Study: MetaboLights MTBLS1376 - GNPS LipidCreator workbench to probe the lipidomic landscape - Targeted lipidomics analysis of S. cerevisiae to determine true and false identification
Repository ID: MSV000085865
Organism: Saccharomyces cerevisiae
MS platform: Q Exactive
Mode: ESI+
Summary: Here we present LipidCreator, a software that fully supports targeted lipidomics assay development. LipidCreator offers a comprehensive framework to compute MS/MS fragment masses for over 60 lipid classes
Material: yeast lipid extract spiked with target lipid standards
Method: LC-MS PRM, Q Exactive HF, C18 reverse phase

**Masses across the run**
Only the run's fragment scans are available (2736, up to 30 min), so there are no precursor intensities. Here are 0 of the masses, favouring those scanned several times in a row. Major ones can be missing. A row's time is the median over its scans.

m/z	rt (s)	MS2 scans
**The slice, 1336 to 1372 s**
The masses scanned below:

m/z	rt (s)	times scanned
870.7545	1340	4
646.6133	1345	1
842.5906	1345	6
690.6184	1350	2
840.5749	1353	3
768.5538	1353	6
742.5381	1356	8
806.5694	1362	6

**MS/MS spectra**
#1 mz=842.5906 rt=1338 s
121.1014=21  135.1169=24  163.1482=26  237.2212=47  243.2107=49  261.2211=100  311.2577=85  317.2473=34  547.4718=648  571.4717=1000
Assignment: Tentative composition C46H85NO10P+.
Peaks:
  571.4717 C37H63O4+
  547.4718 C35H63O4+
  311.2577 C19H35O3+
  261.2211 C18H29O+
  243.2107 C18H27+
  237.2212 C16H29O+

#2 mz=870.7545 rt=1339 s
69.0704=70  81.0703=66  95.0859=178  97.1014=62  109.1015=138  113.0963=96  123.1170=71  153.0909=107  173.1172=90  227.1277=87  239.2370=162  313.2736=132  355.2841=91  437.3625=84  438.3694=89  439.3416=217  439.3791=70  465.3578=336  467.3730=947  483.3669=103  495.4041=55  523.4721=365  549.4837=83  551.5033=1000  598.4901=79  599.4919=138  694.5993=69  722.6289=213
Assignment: Ion formula C55H100NO6+; adduct and structure open. (p = 0.97). Likely class: Glycerolipids.
Peaks:
  722.6289 C44H84NO6+
  694.5993 C42H80NO6+
  599.4919 C38H65NO4+•
  551.5033 C35H67O4+
  523.4721 C33H63O4+
  495.4041 C30H55O5+
  467.3730 C28H51O5+
  465.3578 C28H49O5+
  439.3791 C27H51O4+
  439.3416 C26H47O5+
  437.3625 C27H49O4+
  355.2841 C21H39O4+
  313.2736 C19H37O3+
  239.2370 C16H31O+
  227.1277 C12H19O4+
  173.1172 C9H17O3+
  153.0909 C9H13O2+
  123.1170 C9H15+
  113.0963 C7H13O+
  109.1015 C8H13+
  97.1014 C7H13+
  95.0859 C7H11+
  81.0703 C6H9+
  69.0704 C5H9+

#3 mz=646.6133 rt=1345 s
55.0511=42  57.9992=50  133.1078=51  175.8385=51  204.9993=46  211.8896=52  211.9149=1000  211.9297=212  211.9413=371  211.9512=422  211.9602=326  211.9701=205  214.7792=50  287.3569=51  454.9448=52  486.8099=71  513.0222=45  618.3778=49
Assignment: Reads as inorganic or metal-containing ion. (p = 0.80)

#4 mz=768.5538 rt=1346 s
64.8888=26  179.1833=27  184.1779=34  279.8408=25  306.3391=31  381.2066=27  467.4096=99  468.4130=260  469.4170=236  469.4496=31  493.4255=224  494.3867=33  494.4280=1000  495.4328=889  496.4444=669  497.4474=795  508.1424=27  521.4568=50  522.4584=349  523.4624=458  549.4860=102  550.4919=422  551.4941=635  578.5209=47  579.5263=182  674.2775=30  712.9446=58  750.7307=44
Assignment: Tentative composition C43H79NO8P+.

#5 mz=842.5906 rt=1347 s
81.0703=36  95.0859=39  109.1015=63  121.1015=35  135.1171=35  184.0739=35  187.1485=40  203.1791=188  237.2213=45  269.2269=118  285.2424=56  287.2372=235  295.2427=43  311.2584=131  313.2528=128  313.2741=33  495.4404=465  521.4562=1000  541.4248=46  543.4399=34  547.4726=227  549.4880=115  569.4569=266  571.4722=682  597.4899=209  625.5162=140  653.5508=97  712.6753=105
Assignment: Tentative composition C46H85NO10P+. (p = 0.74).
Peaks:
  653.5508 C43H73O4+
  625.5162 C34H74O7P+
  597.4899 C39H65O4+
  571.4722 C37H63O4+
  569.4569 C37H61O4+
  549.4880 C35H65O4+
  547.4726 C35H63O4+
  521.4562 C33H61O4+
  495.4404 C31H59O4+
  313.2528 C22H33O+
  311.2584 C19H35O3+
  295.2427 C22H31+
  287.2372 C20H31O+
  285.2424 C17H33O3+
  269.2269 C20H29+
  237.2213 C16H29O+
  203.1791 C15H23+
  109.1015 C8H13+

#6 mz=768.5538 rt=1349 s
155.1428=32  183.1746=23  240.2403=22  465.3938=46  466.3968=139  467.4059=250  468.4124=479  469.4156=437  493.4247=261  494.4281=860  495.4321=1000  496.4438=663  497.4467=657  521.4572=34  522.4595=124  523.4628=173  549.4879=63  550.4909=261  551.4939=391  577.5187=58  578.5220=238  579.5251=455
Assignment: A weak lead: PA 40:5, C43H75O8P, [M+NH4]+.

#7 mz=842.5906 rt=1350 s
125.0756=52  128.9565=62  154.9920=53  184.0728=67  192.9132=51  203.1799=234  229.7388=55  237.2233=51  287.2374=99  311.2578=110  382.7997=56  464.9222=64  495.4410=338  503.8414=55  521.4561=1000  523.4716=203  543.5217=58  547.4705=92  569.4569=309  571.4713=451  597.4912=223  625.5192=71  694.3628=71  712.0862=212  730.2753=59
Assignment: Tentative composition C46H85NO10P+. (p = 0.74).
Peaks:
  625.5192 C41H69O4+
  571.4713 C37H63O4+
  569.4569 C37H61O4+
  523.4716 C33H63O4+
  521.4561 C33H61O4+
  495.4410 C31H59O4+
  311.2578 C19H35O3+
  287.2374 C20H31O+
  203.1799 C15H23+
  184.0728 C5H15NO4P+

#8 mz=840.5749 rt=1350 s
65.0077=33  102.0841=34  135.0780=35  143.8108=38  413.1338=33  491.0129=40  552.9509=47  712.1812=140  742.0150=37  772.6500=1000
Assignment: Tentative composition C46H83NO10P+. Much of the strong signal is not assigned to this ion.

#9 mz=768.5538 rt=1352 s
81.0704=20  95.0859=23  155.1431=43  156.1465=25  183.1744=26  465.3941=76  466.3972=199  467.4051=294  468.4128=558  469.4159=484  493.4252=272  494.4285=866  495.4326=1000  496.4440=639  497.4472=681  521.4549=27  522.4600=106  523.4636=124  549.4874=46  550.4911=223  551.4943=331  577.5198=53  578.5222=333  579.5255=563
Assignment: A weak lead: PA 40:5, C43H75O8P, [M+NH4]+.

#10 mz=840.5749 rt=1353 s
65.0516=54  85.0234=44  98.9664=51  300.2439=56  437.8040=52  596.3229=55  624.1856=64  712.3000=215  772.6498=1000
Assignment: Tentative composition C46H83NO10P+. Much of the strong signal is not assigned to this ion.

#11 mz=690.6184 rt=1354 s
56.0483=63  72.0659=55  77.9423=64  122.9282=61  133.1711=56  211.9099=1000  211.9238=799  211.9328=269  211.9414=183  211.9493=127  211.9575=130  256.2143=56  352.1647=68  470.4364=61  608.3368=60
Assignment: Reads as inorganic or metal-containing ion. (p = 0.80)

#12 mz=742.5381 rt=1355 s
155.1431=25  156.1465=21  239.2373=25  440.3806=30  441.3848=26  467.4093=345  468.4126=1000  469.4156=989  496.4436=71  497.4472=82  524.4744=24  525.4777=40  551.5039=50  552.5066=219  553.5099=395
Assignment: Tentative composition C41H77NO8P+. This spectrum alone may not be enough to confirm it.

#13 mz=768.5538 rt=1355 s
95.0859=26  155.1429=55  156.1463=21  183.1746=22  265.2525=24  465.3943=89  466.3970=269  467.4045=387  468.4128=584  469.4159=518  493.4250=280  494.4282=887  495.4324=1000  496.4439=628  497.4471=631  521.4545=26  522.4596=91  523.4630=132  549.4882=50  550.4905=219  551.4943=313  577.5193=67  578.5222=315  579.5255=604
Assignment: A weak lead: PA 40:5, C43H75O8P, [M+NH4]+.

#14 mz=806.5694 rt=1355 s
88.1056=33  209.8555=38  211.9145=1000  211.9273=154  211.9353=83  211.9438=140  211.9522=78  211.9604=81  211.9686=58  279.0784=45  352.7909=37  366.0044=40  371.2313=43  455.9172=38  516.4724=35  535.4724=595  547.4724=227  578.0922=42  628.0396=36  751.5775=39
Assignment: Tentative composition C46H81NO8P+. Much of the strong signal is not assigned to this ion.

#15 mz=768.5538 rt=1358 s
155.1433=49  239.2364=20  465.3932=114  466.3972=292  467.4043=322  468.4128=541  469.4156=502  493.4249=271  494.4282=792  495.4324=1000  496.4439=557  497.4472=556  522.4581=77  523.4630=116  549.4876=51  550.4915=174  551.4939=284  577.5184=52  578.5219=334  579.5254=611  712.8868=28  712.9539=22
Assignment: A weak lead: PA 40:5, C43H75O8P, [M+NH4]+.

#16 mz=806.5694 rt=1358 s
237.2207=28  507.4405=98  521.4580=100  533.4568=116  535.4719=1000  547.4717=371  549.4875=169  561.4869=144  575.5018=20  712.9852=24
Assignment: Tentative composition C46H81NO8P+. This scan alone may not settle the call. (p = 0.73).
Peaks:
  561.4869 C36H65O4+
  549.4875 C35H65O4+
  547.4717 C35H63O4+
  535.4719 C34H63O4+
  533.4568 C34H61O4+
  521.4580 C33H61O4+
  507.4405 C32H59O4+

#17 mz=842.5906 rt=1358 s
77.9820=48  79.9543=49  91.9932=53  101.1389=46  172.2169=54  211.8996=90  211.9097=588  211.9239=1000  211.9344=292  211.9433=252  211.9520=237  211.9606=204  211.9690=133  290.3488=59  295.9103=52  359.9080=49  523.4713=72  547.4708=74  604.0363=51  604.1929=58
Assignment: Tentative composition C46H85NO10P+. This scan alone may not settle the call. Much of the strong signal is not assigned to this ion.

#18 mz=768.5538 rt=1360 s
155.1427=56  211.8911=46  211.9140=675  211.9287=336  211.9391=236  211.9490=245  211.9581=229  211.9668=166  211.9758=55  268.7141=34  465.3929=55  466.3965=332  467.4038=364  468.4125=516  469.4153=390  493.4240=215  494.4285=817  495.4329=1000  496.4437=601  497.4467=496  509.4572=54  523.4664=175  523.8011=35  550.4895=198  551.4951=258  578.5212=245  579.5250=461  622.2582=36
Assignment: A weak lead: PA 40:5, C43H75O8P, [M+NH4]+.

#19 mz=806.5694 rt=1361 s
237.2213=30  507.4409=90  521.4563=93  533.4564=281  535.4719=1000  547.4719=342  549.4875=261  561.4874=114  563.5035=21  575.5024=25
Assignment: Tentative composition C46H81NO8P+. This scan alone may not settle the call. (p = 0.73).
Peaks:
  561.4874 C36H65O4+
  549.4875 C35H65O4+
  547.4719 C35H63O4+
  535.4719 C34H63O4+
  533.4564 C34H61O4+
  521.4563 C33H61O4+
  507.4409 C32H59O4+

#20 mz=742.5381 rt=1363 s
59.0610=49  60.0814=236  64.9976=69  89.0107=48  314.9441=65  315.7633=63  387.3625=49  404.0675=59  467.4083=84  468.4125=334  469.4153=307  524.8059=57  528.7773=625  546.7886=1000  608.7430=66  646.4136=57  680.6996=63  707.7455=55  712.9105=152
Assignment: Tentative composition C41H77NO8P+. This spectrum alone may not be enough to confirm it. Much of the strong signal is not assigned to this ion.

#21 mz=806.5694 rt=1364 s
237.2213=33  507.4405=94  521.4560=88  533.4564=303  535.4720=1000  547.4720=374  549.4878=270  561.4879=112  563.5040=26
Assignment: Tentative composition C46H81NO8P+. This scan alone may not settle the call. (p = 0.73).
Peaks:
  561.4879 C36H65O4+
  549.4878 C35H65O4+
  547.4720 C35H63O4+
  535.4720 C34H63O4+
  533.4564 C34H61O4+
  521.4560 C33H61O4+
  507.4405 C32H59O4+

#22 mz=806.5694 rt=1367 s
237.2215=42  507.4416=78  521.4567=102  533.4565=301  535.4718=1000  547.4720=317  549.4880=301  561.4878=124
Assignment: Tentative composition C46H81NO8P+. This scan alone may not settle the call. (p = 0.71).
Peaks:
  561.4878 C36H65O4+
  549.4880 C35H65O4+
  547.4720 C35H63O4+
  535.4718 C34H63O4+
  533.4565 C34H61O4+
  521.4567 C33H61O4+
  507.4416 C32H59O4+
  237.2215 C16H29O+

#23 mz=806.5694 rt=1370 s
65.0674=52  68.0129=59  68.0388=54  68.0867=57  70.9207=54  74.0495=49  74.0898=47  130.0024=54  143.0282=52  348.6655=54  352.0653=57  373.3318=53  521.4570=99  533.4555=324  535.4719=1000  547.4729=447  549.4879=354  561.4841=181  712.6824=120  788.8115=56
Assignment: Tentative composition C46H81NO8P+. This scan alone may not settle the call. (p = 0.71).
Peaks:
  549.4879 C35H65O4+
  547.4729 C35H63O4+
  535.4719 C34H63O4+
  533.4555 C34H61O4+
  521.4570 C33H61O4+
  373.3318 C22H45O4+
  68.0129 C3H2NO+

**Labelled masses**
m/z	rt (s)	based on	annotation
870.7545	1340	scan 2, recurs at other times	C55H100NO6+ (perhaps background, or a peak's tail)
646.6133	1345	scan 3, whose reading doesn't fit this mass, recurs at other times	unknown (perhaps background, or a peak's tail)
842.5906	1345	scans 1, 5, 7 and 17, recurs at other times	tentatively C46H85NO10P+ (perhaps background, or a peak's tail)
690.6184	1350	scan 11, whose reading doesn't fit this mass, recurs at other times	unknown (perhaps background, or a peak's tail)
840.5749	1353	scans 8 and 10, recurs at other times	tentatively C46H83NO10P+ (the spectrum may be mixed) (perhaps background, or a peak's tail)
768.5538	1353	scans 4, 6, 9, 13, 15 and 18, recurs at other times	tentatively PA 40:5, C43H75O8P [M+NH4]+ (perhaps background, or a peak's tail)
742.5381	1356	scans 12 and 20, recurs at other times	tentatively C41H77NO8P+ (perhaps background, or a peak's tail)
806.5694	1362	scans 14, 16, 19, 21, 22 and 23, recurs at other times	tentatively C46H81NO8P+ (the spectrum may be mixed) (perhaps background, or a peak's tail)